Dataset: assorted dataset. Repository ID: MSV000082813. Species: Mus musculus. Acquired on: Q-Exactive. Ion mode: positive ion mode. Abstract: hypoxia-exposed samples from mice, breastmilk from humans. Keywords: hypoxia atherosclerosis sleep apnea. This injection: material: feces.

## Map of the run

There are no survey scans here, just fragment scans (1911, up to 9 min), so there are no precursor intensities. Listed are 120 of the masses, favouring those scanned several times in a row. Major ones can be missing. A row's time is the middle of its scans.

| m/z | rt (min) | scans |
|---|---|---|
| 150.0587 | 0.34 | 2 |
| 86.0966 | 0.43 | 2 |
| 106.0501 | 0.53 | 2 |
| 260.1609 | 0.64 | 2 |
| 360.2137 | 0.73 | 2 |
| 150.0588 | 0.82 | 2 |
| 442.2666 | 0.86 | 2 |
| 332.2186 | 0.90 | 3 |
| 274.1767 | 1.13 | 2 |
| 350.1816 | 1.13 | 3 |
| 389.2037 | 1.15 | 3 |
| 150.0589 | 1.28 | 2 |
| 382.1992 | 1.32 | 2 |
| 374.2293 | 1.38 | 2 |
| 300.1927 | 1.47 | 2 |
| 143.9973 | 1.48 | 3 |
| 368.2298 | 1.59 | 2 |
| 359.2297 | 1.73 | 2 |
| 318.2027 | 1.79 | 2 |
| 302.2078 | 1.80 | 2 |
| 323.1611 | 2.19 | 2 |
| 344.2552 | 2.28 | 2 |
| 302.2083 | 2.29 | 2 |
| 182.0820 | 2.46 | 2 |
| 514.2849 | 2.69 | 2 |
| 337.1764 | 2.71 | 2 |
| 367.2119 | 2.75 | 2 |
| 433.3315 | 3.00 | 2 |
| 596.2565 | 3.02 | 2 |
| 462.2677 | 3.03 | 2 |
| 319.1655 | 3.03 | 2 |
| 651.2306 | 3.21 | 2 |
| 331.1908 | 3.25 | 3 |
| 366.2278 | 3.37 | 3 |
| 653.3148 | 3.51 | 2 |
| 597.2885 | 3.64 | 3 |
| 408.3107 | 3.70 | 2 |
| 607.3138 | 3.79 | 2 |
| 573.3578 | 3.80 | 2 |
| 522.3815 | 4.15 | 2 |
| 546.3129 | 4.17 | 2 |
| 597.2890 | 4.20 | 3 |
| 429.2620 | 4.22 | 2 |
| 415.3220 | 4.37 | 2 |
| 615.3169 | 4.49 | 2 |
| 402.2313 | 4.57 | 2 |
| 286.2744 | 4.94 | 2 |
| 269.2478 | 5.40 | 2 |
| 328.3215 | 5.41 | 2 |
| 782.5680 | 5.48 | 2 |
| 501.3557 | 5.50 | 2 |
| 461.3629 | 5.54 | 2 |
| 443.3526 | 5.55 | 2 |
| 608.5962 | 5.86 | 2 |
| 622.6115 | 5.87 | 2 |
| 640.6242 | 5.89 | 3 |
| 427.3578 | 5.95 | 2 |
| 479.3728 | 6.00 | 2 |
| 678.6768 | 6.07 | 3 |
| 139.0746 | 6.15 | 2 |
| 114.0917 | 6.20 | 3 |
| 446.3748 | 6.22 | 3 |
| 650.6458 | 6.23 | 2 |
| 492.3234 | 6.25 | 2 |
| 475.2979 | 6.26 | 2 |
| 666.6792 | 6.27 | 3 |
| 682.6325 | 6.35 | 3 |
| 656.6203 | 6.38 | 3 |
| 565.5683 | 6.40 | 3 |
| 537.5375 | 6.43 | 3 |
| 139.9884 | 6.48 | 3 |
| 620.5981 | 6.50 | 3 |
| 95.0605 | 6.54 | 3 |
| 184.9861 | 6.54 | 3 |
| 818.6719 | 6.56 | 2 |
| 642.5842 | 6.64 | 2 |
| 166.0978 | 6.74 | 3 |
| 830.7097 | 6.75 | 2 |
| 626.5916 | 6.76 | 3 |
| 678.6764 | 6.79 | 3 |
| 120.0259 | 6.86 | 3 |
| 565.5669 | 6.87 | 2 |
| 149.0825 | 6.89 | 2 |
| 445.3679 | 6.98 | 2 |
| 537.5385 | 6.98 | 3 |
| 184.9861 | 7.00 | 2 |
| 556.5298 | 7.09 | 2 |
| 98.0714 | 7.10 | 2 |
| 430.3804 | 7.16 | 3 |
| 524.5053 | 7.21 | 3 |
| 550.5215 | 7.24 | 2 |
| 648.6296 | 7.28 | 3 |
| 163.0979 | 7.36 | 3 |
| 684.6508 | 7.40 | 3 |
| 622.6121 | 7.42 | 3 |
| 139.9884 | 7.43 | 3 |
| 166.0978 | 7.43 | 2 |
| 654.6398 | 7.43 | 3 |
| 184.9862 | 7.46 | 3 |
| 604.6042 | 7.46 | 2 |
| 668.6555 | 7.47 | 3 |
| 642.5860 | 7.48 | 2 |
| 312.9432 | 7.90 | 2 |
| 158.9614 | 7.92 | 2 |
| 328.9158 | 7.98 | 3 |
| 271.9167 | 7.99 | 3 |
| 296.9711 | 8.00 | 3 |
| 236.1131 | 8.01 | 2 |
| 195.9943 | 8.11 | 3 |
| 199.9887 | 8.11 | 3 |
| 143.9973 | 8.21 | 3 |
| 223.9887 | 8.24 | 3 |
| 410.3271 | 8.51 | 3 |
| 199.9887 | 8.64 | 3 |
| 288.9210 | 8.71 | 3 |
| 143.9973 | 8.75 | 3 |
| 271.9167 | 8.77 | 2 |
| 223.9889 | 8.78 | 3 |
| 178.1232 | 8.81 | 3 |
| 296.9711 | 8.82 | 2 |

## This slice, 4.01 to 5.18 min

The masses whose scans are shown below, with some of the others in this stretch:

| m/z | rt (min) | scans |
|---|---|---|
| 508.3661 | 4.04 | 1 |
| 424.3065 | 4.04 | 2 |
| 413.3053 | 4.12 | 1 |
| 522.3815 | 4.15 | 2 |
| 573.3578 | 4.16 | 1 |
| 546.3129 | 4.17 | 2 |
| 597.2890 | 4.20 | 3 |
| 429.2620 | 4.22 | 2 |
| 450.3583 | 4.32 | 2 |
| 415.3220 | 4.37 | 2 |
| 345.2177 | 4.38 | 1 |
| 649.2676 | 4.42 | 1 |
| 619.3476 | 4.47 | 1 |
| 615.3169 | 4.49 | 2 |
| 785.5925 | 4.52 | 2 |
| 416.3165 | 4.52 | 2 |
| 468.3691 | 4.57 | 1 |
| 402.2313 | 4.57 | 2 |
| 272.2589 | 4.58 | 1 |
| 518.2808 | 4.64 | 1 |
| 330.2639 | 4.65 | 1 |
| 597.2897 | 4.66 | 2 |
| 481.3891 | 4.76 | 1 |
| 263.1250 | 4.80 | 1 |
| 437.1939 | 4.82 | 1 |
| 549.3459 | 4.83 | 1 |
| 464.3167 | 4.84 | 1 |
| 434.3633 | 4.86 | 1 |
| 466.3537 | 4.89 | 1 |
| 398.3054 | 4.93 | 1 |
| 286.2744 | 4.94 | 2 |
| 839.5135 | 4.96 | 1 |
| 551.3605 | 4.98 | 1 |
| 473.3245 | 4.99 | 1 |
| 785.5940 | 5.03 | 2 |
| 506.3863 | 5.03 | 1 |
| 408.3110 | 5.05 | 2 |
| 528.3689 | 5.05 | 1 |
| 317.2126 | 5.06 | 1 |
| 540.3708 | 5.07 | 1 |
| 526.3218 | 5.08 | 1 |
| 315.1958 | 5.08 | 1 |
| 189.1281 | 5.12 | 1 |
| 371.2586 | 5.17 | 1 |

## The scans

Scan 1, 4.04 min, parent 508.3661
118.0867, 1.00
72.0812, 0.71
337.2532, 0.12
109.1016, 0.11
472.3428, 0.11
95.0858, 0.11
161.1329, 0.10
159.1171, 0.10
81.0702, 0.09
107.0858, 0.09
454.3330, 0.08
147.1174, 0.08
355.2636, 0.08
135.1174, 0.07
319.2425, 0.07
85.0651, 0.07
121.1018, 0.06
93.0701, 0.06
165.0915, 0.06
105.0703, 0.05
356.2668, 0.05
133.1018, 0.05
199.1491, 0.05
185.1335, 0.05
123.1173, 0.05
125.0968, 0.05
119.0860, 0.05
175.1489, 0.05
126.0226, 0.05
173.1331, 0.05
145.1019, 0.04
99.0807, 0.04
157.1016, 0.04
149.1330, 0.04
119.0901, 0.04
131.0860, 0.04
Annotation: C29H50NO6+; most likely C29H49NO6 as [M+H]+. No structure assigned. Estimated probability 0.94. Class: Steroids and steroid derivatives.

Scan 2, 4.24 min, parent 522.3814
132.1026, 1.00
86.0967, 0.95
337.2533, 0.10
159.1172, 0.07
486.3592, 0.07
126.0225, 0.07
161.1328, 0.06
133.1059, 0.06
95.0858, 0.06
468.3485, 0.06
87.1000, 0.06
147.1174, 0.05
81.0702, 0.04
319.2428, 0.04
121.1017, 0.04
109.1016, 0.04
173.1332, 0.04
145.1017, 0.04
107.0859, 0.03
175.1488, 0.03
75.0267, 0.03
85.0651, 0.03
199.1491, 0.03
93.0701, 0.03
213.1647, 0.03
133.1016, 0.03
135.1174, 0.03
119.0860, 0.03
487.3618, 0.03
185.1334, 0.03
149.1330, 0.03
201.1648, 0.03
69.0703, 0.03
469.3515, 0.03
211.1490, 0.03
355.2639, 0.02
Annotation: C30H52NO6+; most likely C30H51NO6 as [M+H]+. No structure assigned. Estimated probability 0.96. Class: Steroids and steroid derivatives.
Ranked candidates for C30H51NO6 [M+H]+:
CC(C)CC(NC(=O)CCC(C)C1CCC2C3C(O)C(O)C4CC(O)CCC4(C)C3CCC12C)C(=O)O (in silico) (0.20)
Ile/Leu-gMCA, CCC(C)C(NC(=O)CCC(C)C1CCC2C3C(O)C(O)C4CC(O)CCC4(C)C3CCC12C)C(=O)O (in silico) (0.03)
other (0.77)

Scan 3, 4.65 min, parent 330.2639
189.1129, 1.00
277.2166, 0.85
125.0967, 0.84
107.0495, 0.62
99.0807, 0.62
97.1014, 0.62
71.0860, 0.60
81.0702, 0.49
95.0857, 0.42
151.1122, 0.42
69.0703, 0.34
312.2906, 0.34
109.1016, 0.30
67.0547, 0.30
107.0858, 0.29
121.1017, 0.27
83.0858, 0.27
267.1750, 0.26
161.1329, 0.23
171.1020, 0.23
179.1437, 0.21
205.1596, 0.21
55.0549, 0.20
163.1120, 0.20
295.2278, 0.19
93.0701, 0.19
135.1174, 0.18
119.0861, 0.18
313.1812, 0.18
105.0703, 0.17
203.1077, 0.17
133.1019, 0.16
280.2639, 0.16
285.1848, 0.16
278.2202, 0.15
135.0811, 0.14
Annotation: Precursor loses H2O + NH3 to 295.2278. C18H36NO4+; most likely C18H32O4 as [M+NH4]+. No structure assigned. A better scan would help confirm this. Estimated probability 0.75.

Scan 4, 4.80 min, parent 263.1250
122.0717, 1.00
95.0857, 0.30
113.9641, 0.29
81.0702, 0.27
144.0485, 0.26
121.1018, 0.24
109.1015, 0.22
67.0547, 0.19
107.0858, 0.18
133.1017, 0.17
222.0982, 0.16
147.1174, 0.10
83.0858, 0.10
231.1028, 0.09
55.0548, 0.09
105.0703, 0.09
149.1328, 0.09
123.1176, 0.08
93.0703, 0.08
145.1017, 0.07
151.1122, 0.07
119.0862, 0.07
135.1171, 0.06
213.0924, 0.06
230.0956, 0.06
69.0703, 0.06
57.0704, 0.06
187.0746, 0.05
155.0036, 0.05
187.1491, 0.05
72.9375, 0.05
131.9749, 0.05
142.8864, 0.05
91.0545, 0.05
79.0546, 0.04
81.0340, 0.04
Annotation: Small ions: 122.0717 C6H8N3+, 121.1018 C9H13+, 109.1015 C8H13+, 95.0857 C7H11+, 81.0702 C6H9+.

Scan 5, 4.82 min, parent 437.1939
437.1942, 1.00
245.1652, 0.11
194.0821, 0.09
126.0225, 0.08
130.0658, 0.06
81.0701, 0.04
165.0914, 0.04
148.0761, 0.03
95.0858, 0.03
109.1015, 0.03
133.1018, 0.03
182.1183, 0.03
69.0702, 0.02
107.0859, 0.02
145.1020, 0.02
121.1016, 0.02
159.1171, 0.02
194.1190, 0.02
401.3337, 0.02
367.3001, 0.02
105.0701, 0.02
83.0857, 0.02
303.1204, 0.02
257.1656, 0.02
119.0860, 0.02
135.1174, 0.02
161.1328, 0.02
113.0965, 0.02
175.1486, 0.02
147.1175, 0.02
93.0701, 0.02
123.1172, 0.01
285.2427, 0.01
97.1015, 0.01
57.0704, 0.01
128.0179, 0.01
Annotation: Best ion formula, uncertain: C24H30NaO6+. A better scan would help confirm this. Estimated probability 0.72.

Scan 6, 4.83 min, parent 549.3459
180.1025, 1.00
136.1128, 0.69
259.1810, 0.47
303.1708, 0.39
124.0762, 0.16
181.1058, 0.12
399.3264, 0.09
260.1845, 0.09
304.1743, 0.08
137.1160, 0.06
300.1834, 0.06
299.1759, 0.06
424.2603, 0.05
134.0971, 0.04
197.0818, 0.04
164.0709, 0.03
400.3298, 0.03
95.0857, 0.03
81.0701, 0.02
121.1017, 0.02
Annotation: Small ions: 136.1128 C9H14N+, 124.0762 C7H10NO+.

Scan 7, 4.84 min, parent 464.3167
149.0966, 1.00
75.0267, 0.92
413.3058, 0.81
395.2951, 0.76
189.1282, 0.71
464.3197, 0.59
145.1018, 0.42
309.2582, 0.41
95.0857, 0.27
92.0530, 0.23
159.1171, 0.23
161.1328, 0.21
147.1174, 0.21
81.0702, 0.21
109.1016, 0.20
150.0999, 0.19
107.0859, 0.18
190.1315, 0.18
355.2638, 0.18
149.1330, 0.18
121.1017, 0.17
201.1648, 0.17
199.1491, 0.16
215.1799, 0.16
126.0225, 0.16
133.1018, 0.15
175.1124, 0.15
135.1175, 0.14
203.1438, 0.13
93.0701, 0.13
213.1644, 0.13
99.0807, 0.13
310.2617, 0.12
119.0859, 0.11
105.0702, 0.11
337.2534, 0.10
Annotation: Small ions: 161.1328 C12H17+, 159.1171 C12H15+, 149.0966 C10H13O+, 145.1018 C11H13+, 95.0857 C7H11+.

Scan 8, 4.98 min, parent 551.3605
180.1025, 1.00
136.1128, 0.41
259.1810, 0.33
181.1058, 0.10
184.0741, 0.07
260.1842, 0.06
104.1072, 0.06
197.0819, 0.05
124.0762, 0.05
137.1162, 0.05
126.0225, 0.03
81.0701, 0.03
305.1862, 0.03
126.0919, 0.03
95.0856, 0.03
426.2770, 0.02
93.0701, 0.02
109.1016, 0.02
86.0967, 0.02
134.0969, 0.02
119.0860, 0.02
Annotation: Small ions: 136.1128 C9H14N+, 104.1072 C5H14NO+. Formula candidates: C32H47N4O4+, score 0.10.

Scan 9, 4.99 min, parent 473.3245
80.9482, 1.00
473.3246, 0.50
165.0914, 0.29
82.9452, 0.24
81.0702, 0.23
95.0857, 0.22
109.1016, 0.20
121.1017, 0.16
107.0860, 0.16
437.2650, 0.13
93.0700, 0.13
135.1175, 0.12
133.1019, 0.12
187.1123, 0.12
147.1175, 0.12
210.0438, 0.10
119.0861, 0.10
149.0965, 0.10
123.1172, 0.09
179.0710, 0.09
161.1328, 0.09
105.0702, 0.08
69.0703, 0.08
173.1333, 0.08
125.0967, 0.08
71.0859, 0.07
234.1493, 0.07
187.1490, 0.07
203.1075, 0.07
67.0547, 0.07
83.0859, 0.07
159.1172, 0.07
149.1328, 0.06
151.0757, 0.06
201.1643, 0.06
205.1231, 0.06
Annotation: Best ion formula, uncertain: C29H45O5+. A better scan would help confirm this. Estimated probability 0.75.

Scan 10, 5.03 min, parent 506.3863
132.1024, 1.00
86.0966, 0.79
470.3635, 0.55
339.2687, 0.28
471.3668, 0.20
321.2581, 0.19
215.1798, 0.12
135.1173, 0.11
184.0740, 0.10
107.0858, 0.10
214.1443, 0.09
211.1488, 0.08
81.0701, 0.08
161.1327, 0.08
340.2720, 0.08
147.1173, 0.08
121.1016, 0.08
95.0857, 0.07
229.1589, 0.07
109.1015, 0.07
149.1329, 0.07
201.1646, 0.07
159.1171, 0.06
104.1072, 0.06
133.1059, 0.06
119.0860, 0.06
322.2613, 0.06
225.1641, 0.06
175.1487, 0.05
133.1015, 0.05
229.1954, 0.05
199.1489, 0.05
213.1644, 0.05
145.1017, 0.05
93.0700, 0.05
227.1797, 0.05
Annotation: [M+H]+ of C30H51NO5; a weak lead is leucinodeoxycholic acid, CC(C)CC(NC(=O)CCC(C)C1CCC2C3CCC4CC(O)CCC4(C)C3CC(O)C12C)C(=O)O or something close to it. Estimated probability 0.52. Class: Steroids and steroid derivatives.

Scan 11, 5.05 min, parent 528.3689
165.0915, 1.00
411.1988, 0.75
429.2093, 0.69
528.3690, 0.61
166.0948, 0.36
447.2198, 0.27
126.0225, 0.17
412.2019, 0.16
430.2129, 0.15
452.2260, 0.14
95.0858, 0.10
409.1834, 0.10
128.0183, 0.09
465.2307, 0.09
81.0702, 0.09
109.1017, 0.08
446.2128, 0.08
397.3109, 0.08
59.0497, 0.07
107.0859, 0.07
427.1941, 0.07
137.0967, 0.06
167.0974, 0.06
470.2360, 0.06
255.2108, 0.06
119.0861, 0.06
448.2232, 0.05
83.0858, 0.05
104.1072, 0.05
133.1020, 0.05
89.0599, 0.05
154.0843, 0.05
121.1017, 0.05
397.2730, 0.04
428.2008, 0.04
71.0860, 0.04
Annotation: Elutes with scan 10, and the two masses fit one molecule, C30H51NO5, as [M+H]+ there and [M+Na]+ here. The ion is then C30H51NNaO5+.

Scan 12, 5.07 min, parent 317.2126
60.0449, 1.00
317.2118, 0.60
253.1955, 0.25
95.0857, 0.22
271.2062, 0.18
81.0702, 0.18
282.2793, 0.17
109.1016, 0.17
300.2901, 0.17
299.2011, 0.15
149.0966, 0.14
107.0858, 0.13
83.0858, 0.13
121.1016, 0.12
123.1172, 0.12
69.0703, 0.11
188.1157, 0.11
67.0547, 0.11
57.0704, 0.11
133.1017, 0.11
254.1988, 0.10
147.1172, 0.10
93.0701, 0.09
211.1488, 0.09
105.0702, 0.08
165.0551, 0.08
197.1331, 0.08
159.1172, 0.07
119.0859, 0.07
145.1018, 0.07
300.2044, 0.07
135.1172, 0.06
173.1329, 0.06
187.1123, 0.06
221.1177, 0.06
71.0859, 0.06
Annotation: Fragment formulas: 299.2011 C20H27O2+, 271.2062 C19H27O+, 253.1955 C19H25+, 109.1016 C8H13+, 95.0857 C7H11+, 81.0702 C6H9+. C20H29O3+; most likely C20H28O3 as [M+H]+. No structure assigned. Estimated probability 0.79.
Ranked candidates for C20H28O3 [M+H]+:
CC(C)(O)c1ccc2c(c1)CCC1C(C)(C(=O)O)CCCC21C (0.16)
CC(C)c1ccc2c(c1)C(O)CC1C(C)(C(=O)O)CCCC21C (0.13)
hydroxyretinoate, CC(C=CC1=C(C)C(O)CCC1(C)C)=CC=CC(C)=CC(=O)O (0.08)
12-hydroxy-kaura-9(11),16-dien-18-oic acid, C=C1CC23CCC4C(C)(C(=O)O)CCCC4(C)C2=CC(O)C1C3 (0.08)
CC1(C(=O)O)CCCC2(C)C3=CCC4CC3(C=C4CO)CCC12 (0.04)
other (0.51)

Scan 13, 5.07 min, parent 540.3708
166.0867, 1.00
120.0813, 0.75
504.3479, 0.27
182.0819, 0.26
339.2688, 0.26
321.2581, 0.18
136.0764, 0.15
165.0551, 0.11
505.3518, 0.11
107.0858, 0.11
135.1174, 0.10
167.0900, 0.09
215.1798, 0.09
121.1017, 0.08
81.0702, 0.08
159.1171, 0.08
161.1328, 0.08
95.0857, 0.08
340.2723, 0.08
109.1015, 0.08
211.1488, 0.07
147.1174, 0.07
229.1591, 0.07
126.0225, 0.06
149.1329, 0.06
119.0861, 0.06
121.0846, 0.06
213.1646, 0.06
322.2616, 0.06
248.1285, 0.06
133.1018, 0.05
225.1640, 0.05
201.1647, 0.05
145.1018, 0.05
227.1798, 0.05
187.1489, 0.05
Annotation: Assigned ions: 166.0867 C9H12NO2+, 120.0813 C8H10N+. Likely Phe-DCA, CC(CCC(=O)NC(Cc1ccccc1)C(=O)O)C1CCC2C3CCC4CC(O)CCC4(C)C3CC(O)C12C (C33H49NO5, [M+H]+). Estimated probability 0.70. Class: Steroids and steroid derivatives.
Ranked candidates for C33H49NO5 [M+H]+:
Phe-DCA, CC(CCC(=O)NC(Cc1ccccc1)C(=O)O)C1CCC2C3CCC4CC(O)CCC4(C)C3CC(O)C12C (0.70)
Phenylalanine conjugated chenodeoxycholic acid, CC(CCC(=O)NC(Cc1ccccc1)C(=O)O)C1CCC2C3C(O)CC4CC(O)CCC4(C)C3CCC12C (0.04)
other (0.26)

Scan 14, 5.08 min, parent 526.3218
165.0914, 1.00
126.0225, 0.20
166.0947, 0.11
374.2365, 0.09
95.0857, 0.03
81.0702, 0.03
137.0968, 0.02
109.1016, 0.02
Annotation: C28H48NO6S+; most likely C28H47NO6S as [M+H]+. No structure assigned. Estimated probability 0.89. Class: Prenol lipids.
Ranked candidates for C28H47NO6S [M+H]+:
Cc1c(C)c2c(c(C)c1O)CCC(C)(CCCC(C)CCCC(C)CCC(=O)NCCS(=O)(=O)O)O2 (in silico) (0.17)
other (0.83)

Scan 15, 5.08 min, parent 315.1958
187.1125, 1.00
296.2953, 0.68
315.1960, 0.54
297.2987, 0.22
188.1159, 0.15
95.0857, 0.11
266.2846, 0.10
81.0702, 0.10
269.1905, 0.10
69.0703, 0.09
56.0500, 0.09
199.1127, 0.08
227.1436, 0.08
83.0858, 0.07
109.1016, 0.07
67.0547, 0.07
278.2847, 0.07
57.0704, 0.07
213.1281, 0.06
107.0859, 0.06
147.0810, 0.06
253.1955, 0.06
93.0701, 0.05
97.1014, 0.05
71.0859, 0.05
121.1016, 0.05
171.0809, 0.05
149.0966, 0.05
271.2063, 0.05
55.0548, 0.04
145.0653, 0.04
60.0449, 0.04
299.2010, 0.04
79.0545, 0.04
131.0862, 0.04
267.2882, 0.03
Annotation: Peaks explained: 187.1125 C13H15O+, 95.0857 C7H11+. [M+H]+ of C20H26O3; a weak lead is CC(C)c1ccc2c(c1)C(=O)CC1C(C)(C(=O)O)CCCC21C or something close to it.

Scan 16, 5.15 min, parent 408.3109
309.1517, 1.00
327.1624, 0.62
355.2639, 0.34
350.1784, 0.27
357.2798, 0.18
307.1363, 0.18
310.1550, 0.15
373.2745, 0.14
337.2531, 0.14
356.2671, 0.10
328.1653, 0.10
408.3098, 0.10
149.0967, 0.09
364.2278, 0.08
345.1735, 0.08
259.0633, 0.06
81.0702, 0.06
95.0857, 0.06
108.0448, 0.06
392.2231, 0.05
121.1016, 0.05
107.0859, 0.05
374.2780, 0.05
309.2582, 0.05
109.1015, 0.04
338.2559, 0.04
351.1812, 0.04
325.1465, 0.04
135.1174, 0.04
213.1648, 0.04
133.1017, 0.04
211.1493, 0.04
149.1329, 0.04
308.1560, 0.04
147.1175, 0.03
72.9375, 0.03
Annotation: Precursor loses H2O + NH3 to 373.2745. Best ion formula, uncertain: C24H42NO4+. Some main peaks are unassigned, so the spectrum may be mixed.

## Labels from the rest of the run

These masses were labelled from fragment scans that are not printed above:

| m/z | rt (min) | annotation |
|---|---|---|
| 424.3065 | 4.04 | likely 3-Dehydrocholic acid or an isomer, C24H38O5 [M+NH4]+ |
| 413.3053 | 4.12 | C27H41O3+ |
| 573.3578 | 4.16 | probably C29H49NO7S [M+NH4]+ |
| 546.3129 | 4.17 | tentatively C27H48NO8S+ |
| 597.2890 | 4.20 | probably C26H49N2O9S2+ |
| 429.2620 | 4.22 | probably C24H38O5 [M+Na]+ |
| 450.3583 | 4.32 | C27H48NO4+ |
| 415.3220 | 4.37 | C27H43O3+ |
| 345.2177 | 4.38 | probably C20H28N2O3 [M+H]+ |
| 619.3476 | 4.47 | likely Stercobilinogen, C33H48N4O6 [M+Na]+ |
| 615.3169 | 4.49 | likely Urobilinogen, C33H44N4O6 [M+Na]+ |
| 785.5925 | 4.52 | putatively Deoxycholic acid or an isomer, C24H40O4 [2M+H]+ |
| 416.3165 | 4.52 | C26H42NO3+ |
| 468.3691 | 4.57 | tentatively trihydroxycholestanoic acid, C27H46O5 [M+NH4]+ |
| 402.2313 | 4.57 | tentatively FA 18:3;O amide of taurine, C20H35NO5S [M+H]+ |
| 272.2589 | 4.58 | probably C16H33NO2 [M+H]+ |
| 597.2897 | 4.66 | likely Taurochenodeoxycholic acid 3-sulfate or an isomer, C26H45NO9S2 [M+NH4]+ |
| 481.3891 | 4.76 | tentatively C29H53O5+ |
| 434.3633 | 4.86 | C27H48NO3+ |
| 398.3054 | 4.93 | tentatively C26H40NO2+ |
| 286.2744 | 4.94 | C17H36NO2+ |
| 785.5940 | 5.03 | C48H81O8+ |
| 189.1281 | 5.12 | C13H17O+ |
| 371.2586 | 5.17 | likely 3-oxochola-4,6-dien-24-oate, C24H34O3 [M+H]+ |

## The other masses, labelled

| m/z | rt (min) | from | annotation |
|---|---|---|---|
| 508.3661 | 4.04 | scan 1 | probably C29H49NO6 [M+H]+ |
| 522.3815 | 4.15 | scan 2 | probably C30H51NO6 [M+H]+ |
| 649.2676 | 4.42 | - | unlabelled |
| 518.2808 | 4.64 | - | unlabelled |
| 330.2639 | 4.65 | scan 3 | probably C18H32O4 [M+NH4]+ |
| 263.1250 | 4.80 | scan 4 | unlabelled |
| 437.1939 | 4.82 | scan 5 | tentatively C24H30NaO6+ |
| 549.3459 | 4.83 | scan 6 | unlabelled |
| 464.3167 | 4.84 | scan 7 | unlabelled |
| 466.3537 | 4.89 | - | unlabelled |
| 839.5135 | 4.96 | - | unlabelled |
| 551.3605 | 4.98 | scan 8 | unlabelled |
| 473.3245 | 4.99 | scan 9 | tentatively C29H45O5+ |
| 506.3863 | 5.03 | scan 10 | tentatively leucinodeoxycholic acid or an isomer, C30H51NO5 [M+H]+ |
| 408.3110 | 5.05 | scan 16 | tentatively C24H42NO4+ (the spectrum may be mixed) |
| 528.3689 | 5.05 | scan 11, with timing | probably [M+Na]+ of the molecule that gives 506.3863 (tentatively leucinodeoxycholic acid or an isomer) |
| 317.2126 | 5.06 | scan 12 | probably C20H28O3 [M+H]+ |
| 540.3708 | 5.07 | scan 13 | likely Phe-DCA, C33H49NO5 [M+H]+ |
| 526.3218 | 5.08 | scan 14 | probably C28H47NO6S [M+H]+ |
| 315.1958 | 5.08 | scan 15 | tentatively CC(C)c1ccc2c(c1)C(=O)CC1C(C)(C(=O)O)CCCC21C or an isomer, C20H26O3 [M+H]+ |

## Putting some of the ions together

- At 5.03 min, 2 masses probably come from one molecule, tentatively leucinodeoxycholic acid or an isomer (C30H51NO5): 506.3863 [M+H]+ and 528.3689 [M+Na]+.